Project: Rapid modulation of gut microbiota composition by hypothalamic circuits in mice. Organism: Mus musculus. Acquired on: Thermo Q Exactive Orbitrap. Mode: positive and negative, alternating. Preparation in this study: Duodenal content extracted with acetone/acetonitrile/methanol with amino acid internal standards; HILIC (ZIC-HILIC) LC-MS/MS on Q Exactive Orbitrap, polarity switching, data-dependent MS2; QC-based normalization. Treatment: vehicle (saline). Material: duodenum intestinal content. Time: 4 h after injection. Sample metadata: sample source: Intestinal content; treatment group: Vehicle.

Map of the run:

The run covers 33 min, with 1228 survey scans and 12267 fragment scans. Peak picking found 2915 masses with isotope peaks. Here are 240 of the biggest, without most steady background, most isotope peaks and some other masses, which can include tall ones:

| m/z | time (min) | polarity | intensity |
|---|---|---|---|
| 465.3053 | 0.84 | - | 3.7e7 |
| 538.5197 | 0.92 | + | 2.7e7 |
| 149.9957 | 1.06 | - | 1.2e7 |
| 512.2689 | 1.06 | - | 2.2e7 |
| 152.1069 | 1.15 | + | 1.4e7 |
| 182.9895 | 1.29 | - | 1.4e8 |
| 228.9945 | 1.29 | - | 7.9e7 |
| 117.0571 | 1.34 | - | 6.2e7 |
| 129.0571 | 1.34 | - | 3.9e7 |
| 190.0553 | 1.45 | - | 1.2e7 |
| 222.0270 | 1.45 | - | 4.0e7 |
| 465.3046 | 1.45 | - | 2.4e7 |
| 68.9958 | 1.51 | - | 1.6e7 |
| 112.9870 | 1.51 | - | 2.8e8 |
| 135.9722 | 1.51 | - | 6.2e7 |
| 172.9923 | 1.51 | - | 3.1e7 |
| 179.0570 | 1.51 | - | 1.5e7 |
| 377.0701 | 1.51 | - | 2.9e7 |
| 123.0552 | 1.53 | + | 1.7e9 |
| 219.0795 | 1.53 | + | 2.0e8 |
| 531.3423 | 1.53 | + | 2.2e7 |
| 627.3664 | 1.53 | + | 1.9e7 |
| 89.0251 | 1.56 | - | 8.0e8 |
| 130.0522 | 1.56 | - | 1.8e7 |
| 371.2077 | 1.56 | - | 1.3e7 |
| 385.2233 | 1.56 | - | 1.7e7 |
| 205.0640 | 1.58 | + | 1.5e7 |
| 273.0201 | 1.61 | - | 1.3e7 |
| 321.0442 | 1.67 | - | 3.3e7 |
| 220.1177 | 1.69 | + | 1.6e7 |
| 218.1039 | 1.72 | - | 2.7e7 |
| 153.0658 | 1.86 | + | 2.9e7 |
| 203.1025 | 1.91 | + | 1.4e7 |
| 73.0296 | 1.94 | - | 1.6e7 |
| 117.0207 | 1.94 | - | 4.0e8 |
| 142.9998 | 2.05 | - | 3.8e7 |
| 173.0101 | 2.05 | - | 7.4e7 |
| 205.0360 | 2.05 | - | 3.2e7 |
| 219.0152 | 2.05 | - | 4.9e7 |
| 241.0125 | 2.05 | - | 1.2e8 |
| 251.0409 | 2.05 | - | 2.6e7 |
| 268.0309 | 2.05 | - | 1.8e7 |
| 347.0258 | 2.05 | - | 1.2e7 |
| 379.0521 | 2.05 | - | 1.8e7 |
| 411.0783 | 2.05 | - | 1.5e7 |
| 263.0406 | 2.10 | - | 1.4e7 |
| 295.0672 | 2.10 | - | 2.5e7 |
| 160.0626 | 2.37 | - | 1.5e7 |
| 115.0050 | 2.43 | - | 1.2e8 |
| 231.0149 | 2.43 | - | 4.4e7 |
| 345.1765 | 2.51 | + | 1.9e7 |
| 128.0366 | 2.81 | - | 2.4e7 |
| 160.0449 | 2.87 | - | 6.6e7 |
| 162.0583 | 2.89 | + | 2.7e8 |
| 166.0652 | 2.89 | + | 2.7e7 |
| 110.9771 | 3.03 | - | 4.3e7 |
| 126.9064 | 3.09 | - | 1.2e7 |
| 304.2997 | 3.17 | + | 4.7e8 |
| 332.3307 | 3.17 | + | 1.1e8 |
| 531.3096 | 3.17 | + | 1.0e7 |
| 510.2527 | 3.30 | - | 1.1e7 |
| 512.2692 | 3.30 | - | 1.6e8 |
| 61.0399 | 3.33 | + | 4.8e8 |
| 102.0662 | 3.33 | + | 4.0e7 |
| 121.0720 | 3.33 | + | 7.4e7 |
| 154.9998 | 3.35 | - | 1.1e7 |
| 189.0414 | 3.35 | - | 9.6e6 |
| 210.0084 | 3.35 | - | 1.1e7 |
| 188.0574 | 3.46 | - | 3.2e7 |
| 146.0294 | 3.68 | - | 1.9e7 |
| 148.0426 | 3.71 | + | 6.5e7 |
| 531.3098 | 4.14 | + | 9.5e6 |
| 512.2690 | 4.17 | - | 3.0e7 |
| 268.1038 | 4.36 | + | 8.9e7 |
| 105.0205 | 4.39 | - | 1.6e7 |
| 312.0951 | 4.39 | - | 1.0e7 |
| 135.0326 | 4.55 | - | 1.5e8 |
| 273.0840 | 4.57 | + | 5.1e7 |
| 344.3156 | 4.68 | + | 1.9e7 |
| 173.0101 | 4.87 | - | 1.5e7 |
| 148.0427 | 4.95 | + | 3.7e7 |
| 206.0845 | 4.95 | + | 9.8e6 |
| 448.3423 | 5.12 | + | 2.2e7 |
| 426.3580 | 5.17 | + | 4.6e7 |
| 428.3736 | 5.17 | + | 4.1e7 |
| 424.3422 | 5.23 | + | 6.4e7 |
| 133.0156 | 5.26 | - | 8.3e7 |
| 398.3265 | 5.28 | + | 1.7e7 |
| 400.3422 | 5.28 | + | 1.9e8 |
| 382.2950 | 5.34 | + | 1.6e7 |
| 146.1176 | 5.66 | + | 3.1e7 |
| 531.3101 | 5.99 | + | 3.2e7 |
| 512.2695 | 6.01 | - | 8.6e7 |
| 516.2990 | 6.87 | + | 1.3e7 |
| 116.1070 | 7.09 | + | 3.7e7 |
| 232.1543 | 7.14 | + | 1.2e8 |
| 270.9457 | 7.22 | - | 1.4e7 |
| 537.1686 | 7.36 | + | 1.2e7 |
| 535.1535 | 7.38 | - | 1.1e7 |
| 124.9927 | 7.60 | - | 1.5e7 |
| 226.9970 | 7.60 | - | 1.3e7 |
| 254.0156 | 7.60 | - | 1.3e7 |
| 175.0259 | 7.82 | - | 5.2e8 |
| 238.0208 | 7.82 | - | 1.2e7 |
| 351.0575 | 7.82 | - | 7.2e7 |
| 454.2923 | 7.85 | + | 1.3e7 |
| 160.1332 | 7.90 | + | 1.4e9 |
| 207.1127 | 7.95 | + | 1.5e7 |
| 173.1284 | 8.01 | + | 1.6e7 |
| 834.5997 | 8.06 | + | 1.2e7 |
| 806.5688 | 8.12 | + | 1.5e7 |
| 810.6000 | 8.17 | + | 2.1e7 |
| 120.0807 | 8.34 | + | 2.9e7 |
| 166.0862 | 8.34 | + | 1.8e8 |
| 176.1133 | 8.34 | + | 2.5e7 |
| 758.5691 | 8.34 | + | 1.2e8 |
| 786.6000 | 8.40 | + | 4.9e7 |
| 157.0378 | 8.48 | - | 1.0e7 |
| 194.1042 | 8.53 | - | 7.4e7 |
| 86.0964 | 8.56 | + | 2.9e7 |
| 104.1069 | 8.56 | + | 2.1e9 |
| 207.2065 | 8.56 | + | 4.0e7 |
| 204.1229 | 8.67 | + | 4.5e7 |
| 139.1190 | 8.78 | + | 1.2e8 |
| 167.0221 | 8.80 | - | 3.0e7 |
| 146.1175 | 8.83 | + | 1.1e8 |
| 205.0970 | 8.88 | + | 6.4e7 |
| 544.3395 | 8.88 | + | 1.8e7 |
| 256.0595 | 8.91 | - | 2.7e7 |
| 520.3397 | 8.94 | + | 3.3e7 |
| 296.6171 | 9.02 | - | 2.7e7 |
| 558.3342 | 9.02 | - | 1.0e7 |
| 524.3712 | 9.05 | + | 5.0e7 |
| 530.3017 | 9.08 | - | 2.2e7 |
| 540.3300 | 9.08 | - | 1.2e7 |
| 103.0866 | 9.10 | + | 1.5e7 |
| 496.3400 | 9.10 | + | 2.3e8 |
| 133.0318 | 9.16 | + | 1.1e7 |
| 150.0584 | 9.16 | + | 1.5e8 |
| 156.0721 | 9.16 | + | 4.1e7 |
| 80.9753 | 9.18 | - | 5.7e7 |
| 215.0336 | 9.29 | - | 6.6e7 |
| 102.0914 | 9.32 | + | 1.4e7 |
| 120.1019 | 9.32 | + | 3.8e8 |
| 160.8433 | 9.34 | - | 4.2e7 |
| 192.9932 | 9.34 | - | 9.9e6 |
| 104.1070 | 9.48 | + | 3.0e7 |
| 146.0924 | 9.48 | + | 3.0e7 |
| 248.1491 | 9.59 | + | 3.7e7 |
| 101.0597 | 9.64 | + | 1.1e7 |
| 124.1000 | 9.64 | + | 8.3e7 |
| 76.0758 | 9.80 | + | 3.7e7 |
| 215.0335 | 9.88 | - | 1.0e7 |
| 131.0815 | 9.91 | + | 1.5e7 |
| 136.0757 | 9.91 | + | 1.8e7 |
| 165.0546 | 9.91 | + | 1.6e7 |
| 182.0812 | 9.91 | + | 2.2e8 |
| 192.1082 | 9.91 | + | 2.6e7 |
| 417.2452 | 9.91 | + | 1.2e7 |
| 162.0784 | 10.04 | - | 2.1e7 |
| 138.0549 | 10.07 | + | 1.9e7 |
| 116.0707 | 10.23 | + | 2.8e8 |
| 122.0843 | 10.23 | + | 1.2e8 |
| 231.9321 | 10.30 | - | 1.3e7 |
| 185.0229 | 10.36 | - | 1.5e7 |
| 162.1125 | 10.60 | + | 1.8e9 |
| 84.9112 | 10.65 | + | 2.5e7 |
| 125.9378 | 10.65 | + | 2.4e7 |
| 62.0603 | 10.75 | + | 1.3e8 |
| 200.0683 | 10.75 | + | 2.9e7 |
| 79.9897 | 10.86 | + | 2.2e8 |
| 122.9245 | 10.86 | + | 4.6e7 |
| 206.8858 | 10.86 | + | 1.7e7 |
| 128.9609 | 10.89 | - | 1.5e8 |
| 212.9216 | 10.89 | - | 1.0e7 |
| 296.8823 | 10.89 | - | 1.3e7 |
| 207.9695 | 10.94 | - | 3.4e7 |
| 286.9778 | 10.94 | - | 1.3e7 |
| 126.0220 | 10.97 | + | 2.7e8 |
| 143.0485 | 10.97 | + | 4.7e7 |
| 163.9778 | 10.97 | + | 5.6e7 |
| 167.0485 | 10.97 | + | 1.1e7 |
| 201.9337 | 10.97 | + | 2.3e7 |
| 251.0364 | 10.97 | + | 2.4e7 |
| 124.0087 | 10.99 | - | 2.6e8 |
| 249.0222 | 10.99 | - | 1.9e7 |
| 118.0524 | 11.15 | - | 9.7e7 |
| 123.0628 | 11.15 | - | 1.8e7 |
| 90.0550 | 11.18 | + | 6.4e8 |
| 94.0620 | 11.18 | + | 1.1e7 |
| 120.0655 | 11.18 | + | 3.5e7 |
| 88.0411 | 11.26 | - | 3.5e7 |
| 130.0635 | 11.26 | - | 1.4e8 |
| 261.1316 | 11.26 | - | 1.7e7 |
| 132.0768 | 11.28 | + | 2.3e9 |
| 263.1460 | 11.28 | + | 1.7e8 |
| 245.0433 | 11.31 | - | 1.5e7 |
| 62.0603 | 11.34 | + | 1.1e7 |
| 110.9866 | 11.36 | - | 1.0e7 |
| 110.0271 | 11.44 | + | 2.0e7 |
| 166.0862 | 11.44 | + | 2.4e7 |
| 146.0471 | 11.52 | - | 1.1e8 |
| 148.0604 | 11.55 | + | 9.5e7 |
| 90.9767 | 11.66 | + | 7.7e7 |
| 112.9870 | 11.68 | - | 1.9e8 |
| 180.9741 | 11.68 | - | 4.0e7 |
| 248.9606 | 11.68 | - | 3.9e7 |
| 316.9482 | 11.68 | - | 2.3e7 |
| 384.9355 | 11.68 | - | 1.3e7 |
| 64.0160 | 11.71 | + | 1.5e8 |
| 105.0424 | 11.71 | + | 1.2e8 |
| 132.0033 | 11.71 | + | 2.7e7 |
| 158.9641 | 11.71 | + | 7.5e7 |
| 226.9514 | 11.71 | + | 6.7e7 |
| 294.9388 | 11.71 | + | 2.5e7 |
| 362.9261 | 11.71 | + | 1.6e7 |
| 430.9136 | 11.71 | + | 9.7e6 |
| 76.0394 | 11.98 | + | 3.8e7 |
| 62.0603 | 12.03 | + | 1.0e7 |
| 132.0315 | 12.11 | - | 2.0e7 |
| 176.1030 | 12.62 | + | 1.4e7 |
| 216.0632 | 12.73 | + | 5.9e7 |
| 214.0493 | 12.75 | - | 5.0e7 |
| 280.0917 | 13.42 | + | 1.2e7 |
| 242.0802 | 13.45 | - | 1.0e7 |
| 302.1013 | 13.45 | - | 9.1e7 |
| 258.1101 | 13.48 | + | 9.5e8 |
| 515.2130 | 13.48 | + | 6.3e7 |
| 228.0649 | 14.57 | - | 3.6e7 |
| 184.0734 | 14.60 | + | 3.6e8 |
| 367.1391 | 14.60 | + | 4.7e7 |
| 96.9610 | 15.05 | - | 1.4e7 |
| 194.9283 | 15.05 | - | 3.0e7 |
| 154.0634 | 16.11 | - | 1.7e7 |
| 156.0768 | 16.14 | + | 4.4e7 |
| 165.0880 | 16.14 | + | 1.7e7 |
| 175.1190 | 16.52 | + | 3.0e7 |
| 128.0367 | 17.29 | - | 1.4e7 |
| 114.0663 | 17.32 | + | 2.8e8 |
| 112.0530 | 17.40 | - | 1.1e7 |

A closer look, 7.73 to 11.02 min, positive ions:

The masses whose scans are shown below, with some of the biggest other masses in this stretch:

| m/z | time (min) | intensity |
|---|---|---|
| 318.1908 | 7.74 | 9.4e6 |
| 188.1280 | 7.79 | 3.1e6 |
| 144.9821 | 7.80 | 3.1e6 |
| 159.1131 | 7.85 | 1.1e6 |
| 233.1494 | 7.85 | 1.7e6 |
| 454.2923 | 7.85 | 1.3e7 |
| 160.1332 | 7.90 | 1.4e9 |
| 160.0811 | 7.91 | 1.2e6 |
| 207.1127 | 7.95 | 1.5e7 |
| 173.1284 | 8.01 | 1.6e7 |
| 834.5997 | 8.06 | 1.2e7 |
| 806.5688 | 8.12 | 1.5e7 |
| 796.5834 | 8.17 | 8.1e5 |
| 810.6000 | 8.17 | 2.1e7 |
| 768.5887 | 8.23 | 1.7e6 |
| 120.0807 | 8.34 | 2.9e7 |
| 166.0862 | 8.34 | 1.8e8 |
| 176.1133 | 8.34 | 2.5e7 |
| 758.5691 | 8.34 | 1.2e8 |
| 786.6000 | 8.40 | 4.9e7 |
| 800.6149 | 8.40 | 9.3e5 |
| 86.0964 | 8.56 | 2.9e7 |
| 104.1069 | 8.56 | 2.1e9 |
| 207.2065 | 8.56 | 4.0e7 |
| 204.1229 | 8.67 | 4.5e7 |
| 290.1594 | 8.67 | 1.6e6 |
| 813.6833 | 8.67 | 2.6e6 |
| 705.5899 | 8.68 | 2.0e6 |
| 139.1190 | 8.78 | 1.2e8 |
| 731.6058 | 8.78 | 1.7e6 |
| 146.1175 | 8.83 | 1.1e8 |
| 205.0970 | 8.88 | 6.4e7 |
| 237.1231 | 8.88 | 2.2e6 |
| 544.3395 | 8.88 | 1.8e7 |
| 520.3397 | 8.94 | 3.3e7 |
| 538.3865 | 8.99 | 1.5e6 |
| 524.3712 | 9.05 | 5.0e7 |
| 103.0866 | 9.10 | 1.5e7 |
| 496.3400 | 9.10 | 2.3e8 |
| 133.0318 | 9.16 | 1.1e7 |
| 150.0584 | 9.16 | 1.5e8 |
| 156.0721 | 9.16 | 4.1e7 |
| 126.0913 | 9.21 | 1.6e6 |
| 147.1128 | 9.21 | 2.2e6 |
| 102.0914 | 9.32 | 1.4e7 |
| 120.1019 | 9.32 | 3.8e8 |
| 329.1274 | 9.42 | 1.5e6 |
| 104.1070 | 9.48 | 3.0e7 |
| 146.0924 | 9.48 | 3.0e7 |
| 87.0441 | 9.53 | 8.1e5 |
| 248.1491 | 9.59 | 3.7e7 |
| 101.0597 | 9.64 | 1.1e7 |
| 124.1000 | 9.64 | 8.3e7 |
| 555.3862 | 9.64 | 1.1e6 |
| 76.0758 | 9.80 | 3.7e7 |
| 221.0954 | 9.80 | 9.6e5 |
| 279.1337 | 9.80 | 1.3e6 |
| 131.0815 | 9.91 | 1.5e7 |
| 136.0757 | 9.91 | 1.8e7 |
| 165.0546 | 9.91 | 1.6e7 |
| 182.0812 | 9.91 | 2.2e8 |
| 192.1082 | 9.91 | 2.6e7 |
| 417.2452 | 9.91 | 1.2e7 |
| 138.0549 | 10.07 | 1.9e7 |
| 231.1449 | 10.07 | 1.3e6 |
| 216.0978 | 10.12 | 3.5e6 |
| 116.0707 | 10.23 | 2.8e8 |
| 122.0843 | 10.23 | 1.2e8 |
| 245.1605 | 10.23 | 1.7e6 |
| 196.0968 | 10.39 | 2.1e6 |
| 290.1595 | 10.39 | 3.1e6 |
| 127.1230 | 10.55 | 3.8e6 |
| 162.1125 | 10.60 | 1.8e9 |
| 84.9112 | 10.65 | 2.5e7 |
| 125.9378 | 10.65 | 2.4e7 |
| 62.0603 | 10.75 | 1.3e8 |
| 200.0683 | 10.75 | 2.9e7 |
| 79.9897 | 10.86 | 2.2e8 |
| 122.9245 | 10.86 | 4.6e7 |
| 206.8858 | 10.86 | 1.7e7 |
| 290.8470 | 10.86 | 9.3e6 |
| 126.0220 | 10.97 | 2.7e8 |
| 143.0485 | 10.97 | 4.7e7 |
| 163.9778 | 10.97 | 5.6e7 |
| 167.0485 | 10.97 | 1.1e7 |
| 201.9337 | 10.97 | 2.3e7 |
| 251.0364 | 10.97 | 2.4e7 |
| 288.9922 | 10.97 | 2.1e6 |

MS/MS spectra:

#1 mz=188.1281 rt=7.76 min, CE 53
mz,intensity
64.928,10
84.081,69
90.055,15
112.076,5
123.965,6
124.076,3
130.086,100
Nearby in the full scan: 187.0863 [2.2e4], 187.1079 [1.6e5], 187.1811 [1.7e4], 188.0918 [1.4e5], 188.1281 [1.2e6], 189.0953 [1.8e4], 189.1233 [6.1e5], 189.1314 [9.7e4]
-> C9H18NO3+; most likely C9H17NO3 as [M+H]+. No structure assigned.
Candidates for C9H17NO3 [M+H]+, with the chance of each:
  18% CC(=O)CC(C)NC(C)(C)C(=O)O
  7% CC(=O)CC(C)(C)NC(C)C(=O)O (in silico)
  75% something else
Peaks:
  m/z 84.081 C5H10N+
  m/z 90.055 C3H8NO2+ (loss of C6H10O)
  m/z 112.076 C6H10NO+ (loss of C3H8O2)
  m/z 130.086 C6H12NO2+ (loss of C3H6O)

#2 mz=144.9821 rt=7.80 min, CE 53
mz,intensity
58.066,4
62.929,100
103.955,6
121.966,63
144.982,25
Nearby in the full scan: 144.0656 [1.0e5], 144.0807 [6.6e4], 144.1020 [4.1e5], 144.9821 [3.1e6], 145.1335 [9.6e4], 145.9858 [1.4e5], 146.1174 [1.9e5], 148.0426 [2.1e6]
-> Reads as inorganic or metal-containing ion.

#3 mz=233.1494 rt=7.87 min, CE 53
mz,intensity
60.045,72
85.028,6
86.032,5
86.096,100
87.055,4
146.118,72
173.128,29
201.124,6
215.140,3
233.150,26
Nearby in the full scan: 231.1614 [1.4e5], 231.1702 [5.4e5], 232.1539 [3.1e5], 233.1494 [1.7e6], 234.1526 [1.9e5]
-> C10H21N2O4+; most likely C10H20N2O4 as [M+H]+. No structure assigned.
Candidates for C10H20N2O4 [M+H]+, with the chance of each:
  12% CCC(C)C(NC(=O)C(N)CO)C(=O)OC (in silico)
  88% something else
Peaks:
  m/z 60.045 C2H6NO+
  m/z 85.028 C4H5O2+
  m/z 86.096 C5H12N+
  m/z 146.118 C7H16NO2+ (loss of C3H5NO2)
  m/z 173.128 C8H17N2O2+ (loss of C2H4O2)
  m/z 201.124 C9H17N2O3+ (loss of CH4O)
  m/z 233.150 C10H21N2O4+ (precursor)

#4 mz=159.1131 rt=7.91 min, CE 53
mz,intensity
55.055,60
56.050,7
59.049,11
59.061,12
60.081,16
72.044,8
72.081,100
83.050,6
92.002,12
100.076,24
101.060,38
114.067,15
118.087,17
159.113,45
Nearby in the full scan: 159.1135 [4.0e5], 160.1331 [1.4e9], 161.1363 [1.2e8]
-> Fragments with one fitting formula: 118.087 C5H12NO2+, 114.067 C4H8N3O+, 101.060 C5H9O2+, 100.076 C5H10NO+, 83.050 C5H7O+, 72.081 C4H10N+, 72.044 C3H6NO+, 60.081 C3H10N+, 59.061 C2H7N2+, 59.049 C3H7O+, 56.050 C3H6N+, 55.055 C4H7+.

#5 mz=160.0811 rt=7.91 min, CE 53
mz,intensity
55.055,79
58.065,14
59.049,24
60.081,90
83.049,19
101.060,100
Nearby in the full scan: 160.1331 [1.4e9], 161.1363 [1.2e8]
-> Fragments with one fitting formula: 83.049 C5H7O+, 60.081 C3H10N+, 59.049 C3H7O+, 58.065 C3H8N+, 55.055 C4H7+. The spectrum may be mixed.

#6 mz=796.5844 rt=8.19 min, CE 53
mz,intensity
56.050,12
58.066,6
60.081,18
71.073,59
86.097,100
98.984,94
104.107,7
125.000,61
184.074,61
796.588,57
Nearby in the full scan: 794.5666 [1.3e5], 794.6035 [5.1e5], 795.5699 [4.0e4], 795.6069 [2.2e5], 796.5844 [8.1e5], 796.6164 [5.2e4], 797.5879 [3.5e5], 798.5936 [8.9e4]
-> Ion formula C45H83NO8P+; adduct and structure open. Likely class: Glycerophospholipids.
Peaks:
  m/z 56.050 C3H6N+
  m/z 58.066 C3H8N+
  m/z 60.081 C3H10N+
  m/z 86.097 C5H12N+
  m/z 98.984 H4O4P+
  m/z 104.107 C5H14NO+
  m/z 125.000 C2H6O4P+
  m/z 184.074 C5H15NO4P+
  m/z 796.588 C45H83NO8P+ (precursor)

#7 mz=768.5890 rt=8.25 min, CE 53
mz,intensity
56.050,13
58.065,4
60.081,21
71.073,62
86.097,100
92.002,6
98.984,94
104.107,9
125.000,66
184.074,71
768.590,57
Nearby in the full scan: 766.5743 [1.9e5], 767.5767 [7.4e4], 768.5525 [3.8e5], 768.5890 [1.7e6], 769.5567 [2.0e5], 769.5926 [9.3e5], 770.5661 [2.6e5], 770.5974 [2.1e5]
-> ether phosphatidylcholine; PC O-36:4; C44H82NO7P; [M+H]+.
Peaks:
  m/z 56.050 C3H6N+
  m/z 58.065 C3H8N+
  m/z 60.081 C3H10N+
  m/z 86.097 C5H12N+
  m/z 98.984 H4O4P+
  m/z 104.107 C5H14NO+
  m/z 125.000 C2H6O4P+
  m/z 184.074 C5H15NO4P+
  m/z 768.590 C44H83NO7P+ (precursor)

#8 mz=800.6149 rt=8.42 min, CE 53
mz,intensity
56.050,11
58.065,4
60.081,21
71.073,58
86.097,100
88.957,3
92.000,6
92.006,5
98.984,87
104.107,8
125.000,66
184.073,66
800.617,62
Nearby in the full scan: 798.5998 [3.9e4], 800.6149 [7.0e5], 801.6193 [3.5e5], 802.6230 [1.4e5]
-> Ion formula C45H87NO8P+; adduct and structure open. Likely class: Glycerophospholipids.
Peaks:
  m/z 56.050 C3H6N+
  m/z 58.065 C3H8N+
  m/z 60.081 C3H10N+
  m/z 86.097 C5H12N+
  m/z 98.984 H4O4P+
  m/z 104.107 C5H14NO+
  m/z 125.000 C2H6O4P+
  m/z 184.073 C5H15NO4P+
  m/z 800.617 C45H87NO8P+ (precursor)

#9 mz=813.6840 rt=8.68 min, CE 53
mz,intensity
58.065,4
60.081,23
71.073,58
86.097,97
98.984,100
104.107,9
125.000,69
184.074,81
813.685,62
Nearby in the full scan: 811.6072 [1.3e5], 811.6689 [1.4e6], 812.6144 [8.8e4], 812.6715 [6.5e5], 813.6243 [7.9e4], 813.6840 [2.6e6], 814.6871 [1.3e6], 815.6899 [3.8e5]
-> sphingomyelin; SM 42:2;O2; C47H93N2O6P; [M+H]+.
Peaks:
  m/z 58.065 C3H8N+
  m/z 60.081 C3H10N+
  m/z 86.097 C5H12N+
  m/z 98.984 H4O4P+
  m/z 104.107 C5H14NO+
  m/z 125.000 C2H6O4P+
  m/z 184.074 C5H15NO4P+
  m/z 813.685 C47H94N2O6P+ (precursor)

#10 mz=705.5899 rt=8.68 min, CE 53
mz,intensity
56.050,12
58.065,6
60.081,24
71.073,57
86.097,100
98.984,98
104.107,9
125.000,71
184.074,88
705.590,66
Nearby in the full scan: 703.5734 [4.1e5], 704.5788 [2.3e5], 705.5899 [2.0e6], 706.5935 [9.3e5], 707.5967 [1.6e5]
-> sphingomyelin; SM 34:0;O2; C39H81N2O6P; [M+H]+.
Peaks:
  m/z 56.050 C3H6N+
  m/z 58.065 C3H8N+
  m/z 60.081 C3H10N+
  m/z 86.097 C5H12N+
  m/z 98.984 H4O4P+
  m/z 104.107 C5H14NO+
  m/z 125.000 C2H6O4P+
  m/z 184.074 C5H15NO4P+
  m/z 705.590 C39H82N2O6P+ (precursor)

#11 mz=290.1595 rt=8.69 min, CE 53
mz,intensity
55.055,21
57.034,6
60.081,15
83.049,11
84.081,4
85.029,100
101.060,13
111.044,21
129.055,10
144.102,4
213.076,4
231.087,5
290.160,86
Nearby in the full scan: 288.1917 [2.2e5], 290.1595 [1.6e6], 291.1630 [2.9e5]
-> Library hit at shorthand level: CAR 6:1;O2 | C13H23NO6 | [M+H]+. Only the carbons, unsaturation and extra oxygens of the chain are known.
Peaks:
  m/z 55.055 C4H7+
  m/z 57.034 C3H5O+
  m/z 60.081 C3H10N+
  m/z 83.049 C5H7O+
  m/z 84.081 C5H10N+
  m/z 85.029 C4H5O2+
  m/z 101.060 C5H9O2+
  m/z 111.044 C6H7O2+
  m/z 129.055 C6H9O3+
  m/z 144.102 C7H14NO2+
  m/z 290.160 C13H24NO6+ (precursor)

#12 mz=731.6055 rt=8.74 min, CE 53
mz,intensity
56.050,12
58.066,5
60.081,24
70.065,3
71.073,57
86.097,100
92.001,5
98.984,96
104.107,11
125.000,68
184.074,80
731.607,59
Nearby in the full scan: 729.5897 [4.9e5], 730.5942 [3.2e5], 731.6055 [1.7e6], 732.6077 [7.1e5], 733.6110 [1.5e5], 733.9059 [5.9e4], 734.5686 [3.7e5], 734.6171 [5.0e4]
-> Lipid: SM 36:1;O2 (C41H83N2O6P, [M+H]+).
Peaks:
  m/z 56.050 C3H6N+
  m/z 58.066 C3H8N+
  m/z 60.081 C3H10N+
  m/z 86.097 C5H12N+
  m/z 98.984 H4O4P+
  m/z 104.107 C5H14NO+
  m/z 125.000 C2H6O4P+
  m/z 184.074 C5H15NO4P+
  m/z 731.607 C41H84N2O6P+ (precursor)

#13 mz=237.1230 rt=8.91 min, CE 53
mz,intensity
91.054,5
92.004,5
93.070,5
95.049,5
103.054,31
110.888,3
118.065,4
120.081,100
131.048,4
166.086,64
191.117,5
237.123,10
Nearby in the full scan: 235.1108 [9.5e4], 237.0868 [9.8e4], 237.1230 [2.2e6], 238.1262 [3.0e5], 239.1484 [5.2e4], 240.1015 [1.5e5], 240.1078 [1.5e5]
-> C12H17N2O3+; most likely C12H16N2O3 as [M+H]+. No structure assigned. Likely class: Carboxylic acids and derivatives.
Candidates for C12H16N2O3 [M+H]+, with the chance of each:
  30% Ala-phe, CC(N)C(=O)NC(Cc1ccccc1)C(=O)O
  70% something else
Peaks:
  m/z 91.054 C7H7+
  m/z 93.070 C7H9+
  m/z 95.049 C6H7O+
  m/z 103.054 C8H7+
  m/z 120.081 C8H10N+
  m/z 166.086 C9H12NO2+ (loss of C3H5NO)
  m/z 191.117 C11H15N2O+ (loss of CH2O2)
  m/z 237.123 C12H17N2O3+ (precursor)

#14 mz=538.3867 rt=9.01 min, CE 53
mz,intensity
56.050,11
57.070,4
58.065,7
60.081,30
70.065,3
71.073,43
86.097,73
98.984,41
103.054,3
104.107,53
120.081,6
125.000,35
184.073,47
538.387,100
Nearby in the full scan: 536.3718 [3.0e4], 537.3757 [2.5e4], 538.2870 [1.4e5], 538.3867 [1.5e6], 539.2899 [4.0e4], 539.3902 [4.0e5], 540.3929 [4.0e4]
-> LPC 19:0, C27H56NO7P, [M+H]+; lysophosphatidylcholine by its class-specific fragments.
Peaks:
  m/z 56.050 C3H6N+
  m/z 57.070 C4H9+
  m/z 58.065 C3H8N+
  m/z 60.081 C3H10N+
  m/z 70.065 C4H8N+
  m/z 86.097 C5H12N+
  m/z 98.984 H4O4P+
  m/z 104.107 C5H14NO+
  m/z 120.081 C8H10N+
  m/z 125.000 C2H6O4P+
  m/z 184.073 C5H15NO4P+
  m/z 538.387 C27H57NO7P+ (precursor)

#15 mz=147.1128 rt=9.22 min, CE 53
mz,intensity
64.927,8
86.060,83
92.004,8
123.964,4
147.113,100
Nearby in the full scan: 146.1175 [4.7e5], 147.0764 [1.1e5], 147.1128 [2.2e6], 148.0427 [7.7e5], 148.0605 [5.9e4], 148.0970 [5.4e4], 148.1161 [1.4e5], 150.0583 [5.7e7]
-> Ion formula C6H15N2O2+; adduct and structure open.
Peaks:
  m/z 86.060 C4H8NO+ (loss of C2H7NO)
  m/z 147.113 C6H15N2O2+ (precursor)

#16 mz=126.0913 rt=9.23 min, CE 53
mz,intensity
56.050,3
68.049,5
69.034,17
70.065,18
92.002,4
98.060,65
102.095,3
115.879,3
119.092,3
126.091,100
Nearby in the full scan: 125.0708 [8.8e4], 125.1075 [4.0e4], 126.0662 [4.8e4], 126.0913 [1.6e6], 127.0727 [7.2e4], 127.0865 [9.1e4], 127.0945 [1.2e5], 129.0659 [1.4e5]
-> Ion formula C7H12NO+; adduct and structure open.
Candidates, with the chance of each:
  34% 1-(3-hydroxypropyl)pyrrolidin-2-one, O=C1CCCN1CCCO as [M+H-H2O]+
  3% 1-prop-2-enylpyrrolidin-2-one, C=CCN1CCCC1=O as [M+H]+
  63% something else
Peaks:
  m/z 56.050 C3H6N+ (loss of C4H6O)
  m/z 68.049 C4H6N+ (loss of C3H6O)
  m/z 69.034 C4H5O+ (loss of C3H7N)
  m/z 70.065 C4H8N+ (loss of C3H4O)
  m/z 98.060 C5H8NO+ (loss of C2H4)
  m/z 126.091 C7H12NO+ (precursor)

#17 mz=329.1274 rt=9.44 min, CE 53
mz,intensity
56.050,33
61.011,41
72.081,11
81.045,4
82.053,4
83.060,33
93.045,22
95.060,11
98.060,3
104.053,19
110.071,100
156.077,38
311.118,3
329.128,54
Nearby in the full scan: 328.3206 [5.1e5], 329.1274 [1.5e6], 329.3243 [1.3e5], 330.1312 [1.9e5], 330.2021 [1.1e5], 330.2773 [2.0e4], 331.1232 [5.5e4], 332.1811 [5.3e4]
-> C13H21N4O4S+; most likely C13H20N4O4S as [M+H]+. No structure assigned.
Candidates for C13H20N4O4S [M+H]+, with the chance of each:
  21% CSCCC(NC(C)=O)C(=O)NC(Cc1cnc[nH]1)C(=O)O (in silico)
  79% something else
Peaks:
  m/z 56.050 C3H6N+
  m/z 61.011 C2H5S+
  m/z 72.081 C4H10N+
  m/z 81.045 C4H5N2+
  m/z 83.060 C4H7N2+
  m/z 93.045 C5H5N2+
  m/z 95.060 C5H7N2+
  m/z 104.053 C4H10NS+
  m/z 110.071 C5H8N3+
  m/z 156.077 C6H10N3O2+
  m/z 329.128 C13H21N4O4S+ (precursor)

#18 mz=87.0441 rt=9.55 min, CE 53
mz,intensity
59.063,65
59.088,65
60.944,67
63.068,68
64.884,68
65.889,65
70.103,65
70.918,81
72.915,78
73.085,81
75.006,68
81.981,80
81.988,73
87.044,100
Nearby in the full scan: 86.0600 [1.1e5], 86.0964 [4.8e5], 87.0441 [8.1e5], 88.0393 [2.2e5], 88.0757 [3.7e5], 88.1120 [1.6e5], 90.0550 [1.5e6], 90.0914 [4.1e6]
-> Ion formula probably C4H7O2+. Another ion of the same compound would help confirm this. Some main peaks are unassigned, so the spectrum may be mixed.

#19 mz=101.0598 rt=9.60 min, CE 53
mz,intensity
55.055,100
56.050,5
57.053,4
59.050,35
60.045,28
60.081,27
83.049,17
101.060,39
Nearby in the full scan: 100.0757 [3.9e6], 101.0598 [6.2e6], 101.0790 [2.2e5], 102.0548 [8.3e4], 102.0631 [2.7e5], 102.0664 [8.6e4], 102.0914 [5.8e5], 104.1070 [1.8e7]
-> C5H9O2+; most likely C5H8O2 as [M+H]+. No structure assigned.
Candidates for C5H8O2 [M+H]+, with the chance of each:
  38% 5-valerolactone, O=C1CCCCO1
  12% 4-pentenoic acid, C=CCCC(=O)O
  7% Gamma-Valerolactone, CC1CCC(=O)O1
  43% something else
Peaks:
  m/z 55.055 C4H7+ (loss of CH2O2)
  m/z 59.050 C3H7O+ (loss of C2H2O)
  m/z 83.049 C5H7O+ (loss of H2O)
  m/z 101.060 C5H9O2+ (precursor)

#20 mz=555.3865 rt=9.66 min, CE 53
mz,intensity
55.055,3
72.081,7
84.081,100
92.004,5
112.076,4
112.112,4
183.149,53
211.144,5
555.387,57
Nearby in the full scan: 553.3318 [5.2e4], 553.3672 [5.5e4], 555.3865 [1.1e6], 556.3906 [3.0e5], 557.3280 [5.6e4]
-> Fragments with one fitting formula: 84.081 C5H10N+, 72.081 C4H10N+. Often a marker: 84.081 (lysine or pipecolate immonium); isomers are possible.

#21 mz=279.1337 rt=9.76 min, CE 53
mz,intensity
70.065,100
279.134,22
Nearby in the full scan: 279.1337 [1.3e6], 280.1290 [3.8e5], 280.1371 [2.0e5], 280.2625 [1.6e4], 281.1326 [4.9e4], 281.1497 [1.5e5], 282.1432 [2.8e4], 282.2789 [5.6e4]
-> C14H19N2O4+; most likely C14H18N2O4 as [M+H]+. No structure assigned.
Candidates for C14H18N2O4 [M+H]+, with the chance of each:
  46% prolyltyrosine, O=C(O)C(Cc1ccc(O)cc1)NC(=O)C1CCCN1
  54% something else
Peaks:
  m/z 70.065 C4H8N+
  m/z 279.134 C14H19N2O4+ (precursor)

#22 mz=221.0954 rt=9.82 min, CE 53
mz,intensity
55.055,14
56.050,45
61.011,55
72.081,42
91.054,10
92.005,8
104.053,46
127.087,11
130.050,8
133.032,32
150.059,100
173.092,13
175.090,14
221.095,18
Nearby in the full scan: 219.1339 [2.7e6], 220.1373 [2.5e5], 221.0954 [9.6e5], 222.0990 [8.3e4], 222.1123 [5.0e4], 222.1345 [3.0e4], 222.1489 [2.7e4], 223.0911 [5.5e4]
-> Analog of Met-C4:0 (CCCC(=O)NC(CCSC)C(=O)O); mass difference +0.9952, +N -CH. Ion C8H17N2O3S+, neutral C8H16N2O3S. The link is tentative.
Peaks:
  m/z 56.050 C3H6N+
  m/z 61.011 C2H5S+
  m/z 104.053 C4H10NS+
  m/z 127.087 C6H11N2O+ (loss of C2H6O2S)
  m/z 133.032 C5H9O2S+ (loss of C3H8N2O)
  m/z 150.059 C5H12NO2S+ (loss of C3H5NO)
  m/z 173.092 C7H13N2O3+ (loss of CH4S)
  m/z 175.090 C7H15N2OS+ (loss of CH2O2)
  m/z 221.095 C8H17N2O3S+ (precursor)

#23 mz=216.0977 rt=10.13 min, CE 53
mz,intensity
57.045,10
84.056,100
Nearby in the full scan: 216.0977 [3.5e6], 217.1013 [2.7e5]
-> C8H14N3O4+; most likely C8H13N3O4 as [M+H]+. No structure assigned.
Candidates for C8H13N3O4 [M+H]+, with the chance of each:
  10% 5-aminoimidazole ribonucleoside, Nc1cncn1C1OC(CO)C(O)C1O
  9% 2-(hydroxymethyl)-5-(1H-1,2,4-triazin-2-yl)oxolane-3,4-diol, OCC1OC(N2C=NC=CN2)C(O)C1O
  4% Nc1cn(C2OC(CO)C(O)C2O)cn1 (in silico)
  77% something else
Peaks:
  m/z 57.045 C2H5N2+
  m/z 84.056 C3H6N3+

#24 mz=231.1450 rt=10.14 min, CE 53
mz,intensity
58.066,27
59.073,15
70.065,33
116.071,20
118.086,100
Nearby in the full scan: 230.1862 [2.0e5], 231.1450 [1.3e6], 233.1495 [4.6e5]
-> C9H19N4O3+; most likely C9H19N4O3 as [M]+. No structure assigned. Likely class: Carboxylic acids and derivatives.
Candidates for C9H19N4O3 [M]+, with the chance of each:
  16% C[N+](C)(C)CC(=O)OCCOCCN=[N+]=[N-] (in silico)
  84% something else
Peaks:
  m/z 58.066 C3H8N+
  m/z 70.065 C4H8N+
  m/z 116.071 C5H10NO2+
  m/z 118.086 C5H12NO2+

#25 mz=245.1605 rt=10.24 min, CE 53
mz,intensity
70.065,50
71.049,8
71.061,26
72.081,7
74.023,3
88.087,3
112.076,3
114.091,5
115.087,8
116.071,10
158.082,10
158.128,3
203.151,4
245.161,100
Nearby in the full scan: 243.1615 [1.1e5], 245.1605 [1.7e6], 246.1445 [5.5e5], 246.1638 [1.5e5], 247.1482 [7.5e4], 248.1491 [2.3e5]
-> C10H21N4O3+; most likely C10H20N4O3 as [M+H]+. No structure assigned. Likely class: Carboxylic acids and derivatives.
Candidates for C10H20N4O3 [M+H]+, with the chance of each:
  22% CN=C(NC)NCCCC(NC(C)=O)C(=O)O (in silico)
  78% something else
Peaks:
  m/z 70.065 C4H8N+
  m/z 71.049 C4H7O+
  m/z 71.061 C3H7N2+
  m/z 72.081 C4H10N+
  m/z 74.023 C2H4NO2+
  m/z 88.087 C3H10N3+
  m/z 112.076 C6H10NO+
  m/z 114.091 C6H12NO+
  m/z 115.087 C5H11N2O+
  m/z 116.071 C5H10NO2+
  m/z 158.082 C7H12NO3+ (loss of C3H9N3)
  m/z 203.151 C8H19N4O2+ (loss of C2H2O)
  m/z 245.161 C10H21N4O3+ (precursor)

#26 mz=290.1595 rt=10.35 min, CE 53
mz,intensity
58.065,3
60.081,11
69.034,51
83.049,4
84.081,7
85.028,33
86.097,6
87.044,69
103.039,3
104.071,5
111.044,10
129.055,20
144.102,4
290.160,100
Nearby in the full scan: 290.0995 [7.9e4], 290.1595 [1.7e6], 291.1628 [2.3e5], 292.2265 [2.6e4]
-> Lipid: CAR 6:1;O2 (C13H23NO6, [M+H]+).
Peaks:
  m/z 58.065 C3H8N+
  m/z 60.081 C3H10N+
  m/z 69.034 C4H5O+
  m/z 83.049 C5H7O+
  m/z 84.081 C5H10N+
  m/z 85.028 C4H5O2+
  m/z 86.097 C5H12N+
  m/z 87.044 C4H7O2+
  m/z 103.039 C4H7O3+
  m/z 104.071 C4H10NO2+
  m/z 111.044 C6H7O2+
  m/z 129.055 C6H9O3+
  m/z 144.102 C7H14NO2+
  m/z 290.160 C13H24NO6+ (precursor)

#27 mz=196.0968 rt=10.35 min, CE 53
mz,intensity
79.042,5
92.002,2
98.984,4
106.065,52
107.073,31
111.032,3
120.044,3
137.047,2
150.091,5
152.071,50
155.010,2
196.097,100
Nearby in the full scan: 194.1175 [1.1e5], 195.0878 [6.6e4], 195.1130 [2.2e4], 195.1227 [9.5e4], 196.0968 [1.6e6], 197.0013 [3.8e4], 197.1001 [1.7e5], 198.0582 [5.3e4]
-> C10H14NO3+; most likely C10H13NO3 as [M+H]+. No structure assigned.
Peaks:
  m/z 79.042 C5H5N+•
  m/z 106.065 C7H8N+ (loss of C3H6O3)
  m/z 107.073 C7H9N+•
  m/z 120.044 C7H6NO+ (loss of C3H8O2)
  m/z 150.091 C9H12NO+ (loss of CH2O2)
  m/z 152.071 C8H10NO2+ (loss of C2H4O)
  m/z 196.097 C10H14NO3+ (precursor)

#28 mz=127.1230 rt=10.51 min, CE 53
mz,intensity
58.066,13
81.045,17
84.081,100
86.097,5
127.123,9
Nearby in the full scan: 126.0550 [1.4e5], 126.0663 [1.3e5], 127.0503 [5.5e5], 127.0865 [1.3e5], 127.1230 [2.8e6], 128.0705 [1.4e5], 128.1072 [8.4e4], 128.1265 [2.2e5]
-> C7H15N2+; most likely C7H14N2 as [M+H]+. No structure assigned.
Peaks:
  m/z 58.066 C3H8N+ (loss of C4H7N)
  m/z 84.081 C5H10N+ (loss of C2H5N)
  m/z 86.097 C5H12N+ (loss of C2H3N)
  m/z 127.123 C7H15N2+ (precursor)

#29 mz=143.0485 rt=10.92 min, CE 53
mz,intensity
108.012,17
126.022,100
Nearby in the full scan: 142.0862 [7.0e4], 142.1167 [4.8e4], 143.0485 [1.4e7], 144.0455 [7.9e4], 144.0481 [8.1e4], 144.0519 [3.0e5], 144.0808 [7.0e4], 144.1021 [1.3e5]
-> Likely Taurine, NCCS(=O)(=O)O (C2H7NO3S, [M+NH4]+).
Candidates for C2H7NO3S [M+NH4]+, with the chance of each:
  78% Taurine, NCCS(=O)(=O)O
  22% something else
Peaks:
  m/z 108.012 C2H6NO2S+ (loss of H2O + NH3)
  m/z 126.022 C2H8NO3S+ (loss of NH3)

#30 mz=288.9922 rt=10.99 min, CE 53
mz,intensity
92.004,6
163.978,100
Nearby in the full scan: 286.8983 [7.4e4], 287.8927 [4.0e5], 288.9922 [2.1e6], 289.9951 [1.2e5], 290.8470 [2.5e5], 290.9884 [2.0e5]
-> Appears at about the same time as scan 29, and the two masses fit one molecule, C2H7NO3S, as [M+NH4]+ there and [2M+K]+ here. The ion is then C4H14KN2O6S2+.
Peaks:
  m/z 163.978 C2H7KNO3S+

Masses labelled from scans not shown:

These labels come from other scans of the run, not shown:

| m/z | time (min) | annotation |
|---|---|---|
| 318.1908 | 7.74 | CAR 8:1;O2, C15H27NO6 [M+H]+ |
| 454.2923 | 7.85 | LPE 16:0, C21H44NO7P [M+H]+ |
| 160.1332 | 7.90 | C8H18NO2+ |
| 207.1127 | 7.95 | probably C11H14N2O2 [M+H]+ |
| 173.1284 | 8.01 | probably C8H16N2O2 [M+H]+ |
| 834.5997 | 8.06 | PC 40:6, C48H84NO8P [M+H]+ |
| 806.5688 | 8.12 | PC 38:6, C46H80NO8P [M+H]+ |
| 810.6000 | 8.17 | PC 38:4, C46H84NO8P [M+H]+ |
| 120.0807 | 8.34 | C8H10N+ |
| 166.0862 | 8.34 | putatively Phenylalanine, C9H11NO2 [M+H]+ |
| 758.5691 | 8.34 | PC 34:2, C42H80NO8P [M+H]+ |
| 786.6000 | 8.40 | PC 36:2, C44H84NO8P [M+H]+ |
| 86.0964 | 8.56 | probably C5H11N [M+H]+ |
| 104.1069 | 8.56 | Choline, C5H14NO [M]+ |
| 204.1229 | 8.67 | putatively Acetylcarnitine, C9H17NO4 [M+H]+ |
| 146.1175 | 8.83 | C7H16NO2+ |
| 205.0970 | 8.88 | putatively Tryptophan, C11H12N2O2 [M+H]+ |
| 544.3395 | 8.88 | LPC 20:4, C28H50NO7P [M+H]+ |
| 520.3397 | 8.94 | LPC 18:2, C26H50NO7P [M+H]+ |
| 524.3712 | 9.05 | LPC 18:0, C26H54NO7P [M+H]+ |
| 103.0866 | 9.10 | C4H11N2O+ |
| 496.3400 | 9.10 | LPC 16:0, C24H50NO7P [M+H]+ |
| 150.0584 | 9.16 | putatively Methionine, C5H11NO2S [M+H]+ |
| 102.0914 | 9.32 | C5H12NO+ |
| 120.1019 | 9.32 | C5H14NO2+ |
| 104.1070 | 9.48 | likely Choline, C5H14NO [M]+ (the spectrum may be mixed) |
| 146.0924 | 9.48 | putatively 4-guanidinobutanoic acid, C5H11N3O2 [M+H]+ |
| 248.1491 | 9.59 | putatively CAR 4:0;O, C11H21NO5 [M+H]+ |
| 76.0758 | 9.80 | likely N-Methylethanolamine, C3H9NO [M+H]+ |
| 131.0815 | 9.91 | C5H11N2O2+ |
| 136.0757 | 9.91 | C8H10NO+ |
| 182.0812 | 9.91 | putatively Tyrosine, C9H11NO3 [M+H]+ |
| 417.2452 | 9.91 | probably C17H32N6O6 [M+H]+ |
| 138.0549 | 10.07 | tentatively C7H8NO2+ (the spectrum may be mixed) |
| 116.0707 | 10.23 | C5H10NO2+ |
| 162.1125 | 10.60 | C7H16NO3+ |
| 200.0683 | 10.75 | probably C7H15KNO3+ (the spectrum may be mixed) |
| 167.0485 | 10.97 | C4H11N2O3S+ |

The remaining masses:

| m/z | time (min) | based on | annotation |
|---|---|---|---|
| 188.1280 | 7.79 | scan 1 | probably C9H17NO3 [M+H]+ |
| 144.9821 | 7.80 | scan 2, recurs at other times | probably an inorganic or metal-containing ion (perhaps background, or a peak's tail) |
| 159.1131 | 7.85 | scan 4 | not assigned |
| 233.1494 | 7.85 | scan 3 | probably C10H20N2O4 [M+H]+ |
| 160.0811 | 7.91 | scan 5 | not assigned |
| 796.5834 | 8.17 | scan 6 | C45H83NO8P+ |
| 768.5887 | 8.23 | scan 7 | PC O-36:4, C44H82NO7P [M+H]+ |
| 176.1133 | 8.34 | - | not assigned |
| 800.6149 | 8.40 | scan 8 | C45H87NO8P+ |
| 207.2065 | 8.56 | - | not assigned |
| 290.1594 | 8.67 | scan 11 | putatively CAR 6:1;O2, C13H23NO6 [M+H]+ |
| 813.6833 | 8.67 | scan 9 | SM 42:2;O2, C47H93N2O6P [M+H]+ |
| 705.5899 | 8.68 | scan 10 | SM 34:0;O2, C39H81N2O6P [M+H]+ |
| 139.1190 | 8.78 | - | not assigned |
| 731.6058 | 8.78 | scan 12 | SM 36:1;O2, C41H83N2O6P [M+H]+ |
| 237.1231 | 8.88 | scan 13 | probably C12H16N2O3 [M+H]+ |
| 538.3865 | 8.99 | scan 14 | LPC 19:0, C27H56NO7P [M+H]+ |
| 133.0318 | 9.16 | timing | probably [M+H-NH3]+ of the molecule that gives 150.0584 (putatively Methionine) |
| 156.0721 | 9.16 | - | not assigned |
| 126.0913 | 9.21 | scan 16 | C7H12NO+ |
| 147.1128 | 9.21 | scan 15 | C6H15N2O2+ |
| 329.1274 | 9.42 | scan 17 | probably C13H20N4O4S [M+H]+ |
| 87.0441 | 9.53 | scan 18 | tentatively C4H7O2+ (the spectrum may be mixed) |
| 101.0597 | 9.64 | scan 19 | probably C5H8O2 [M+H]+ |
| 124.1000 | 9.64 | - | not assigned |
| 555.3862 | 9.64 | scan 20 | not assigned |
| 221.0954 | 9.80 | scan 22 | C8H17N2O3S+ |
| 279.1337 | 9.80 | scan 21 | probably C14H18N2O4 [M+H]+ |
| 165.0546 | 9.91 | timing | probably [M+H-NH3]+ of the molecule that gives 182.0812 (putatively Tyrosine) |
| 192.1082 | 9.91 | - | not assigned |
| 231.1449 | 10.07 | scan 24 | probably C9H19N4O3 [M]+ |
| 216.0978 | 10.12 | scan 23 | probably C8H13N3O4 [M+H]+ |
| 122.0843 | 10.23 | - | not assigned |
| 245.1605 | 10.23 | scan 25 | probably C10H20N4O3 [M+H]+ |
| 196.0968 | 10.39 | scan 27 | probably C10H13NO3 [M+H]+ |
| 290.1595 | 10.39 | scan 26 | CAR 6:1;O2, C13H23NO6 [M+H]+ |
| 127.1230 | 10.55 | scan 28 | probably C7H14N2 [M+H]+ |
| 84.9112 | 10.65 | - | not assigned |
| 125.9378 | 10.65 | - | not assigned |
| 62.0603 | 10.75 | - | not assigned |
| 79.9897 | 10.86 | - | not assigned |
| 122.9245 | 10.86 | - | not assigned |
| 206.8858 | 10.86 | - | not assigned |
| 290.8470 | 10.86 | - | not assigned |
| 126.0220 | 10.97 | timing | probably [M+H]+ of the molecule that gives 143.0485 (likely Taurine) |
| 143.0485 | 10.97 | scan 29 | likely Taurine, C2H7NO3S [M+NH4]+ |
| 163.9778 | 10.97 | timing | probably [M+K]+ of the molecule that gives 143.0485 (likely Taurine) |
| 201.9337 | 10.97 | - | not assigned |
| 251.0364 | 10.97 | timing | probably [2M+H]+ of the molecule that gives 143.0485 (likely Taurine) |
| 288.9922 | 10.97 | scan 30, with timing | probably [2M+K]+ of the molecule that gives 143.0485 (likely Taurine) |

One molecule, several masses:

- At 9.16 min, 2 masses probably come from one molecule, putatively Methionine (C5H11NO2S): 150.0584 [M+H]+ and 133.0318 [M+H-NH3]+.
- At 9.91 min, 2 masses probably come from one molecule, putatively Tyrosine (C9H11NO3): 182.0812 [M+H]+ and 165.0546 [M+H-NH3]+.
- At 10.97 min, 5 masses probably come from one molecule, likely Taurine (C2H7NO3S): 143.0485 [M+NH4]+, 126.0220 [M+H]+, 163.9778 [M+K]+, 251.0364 [2M+H]+ and 288.9922 [2M+K]+.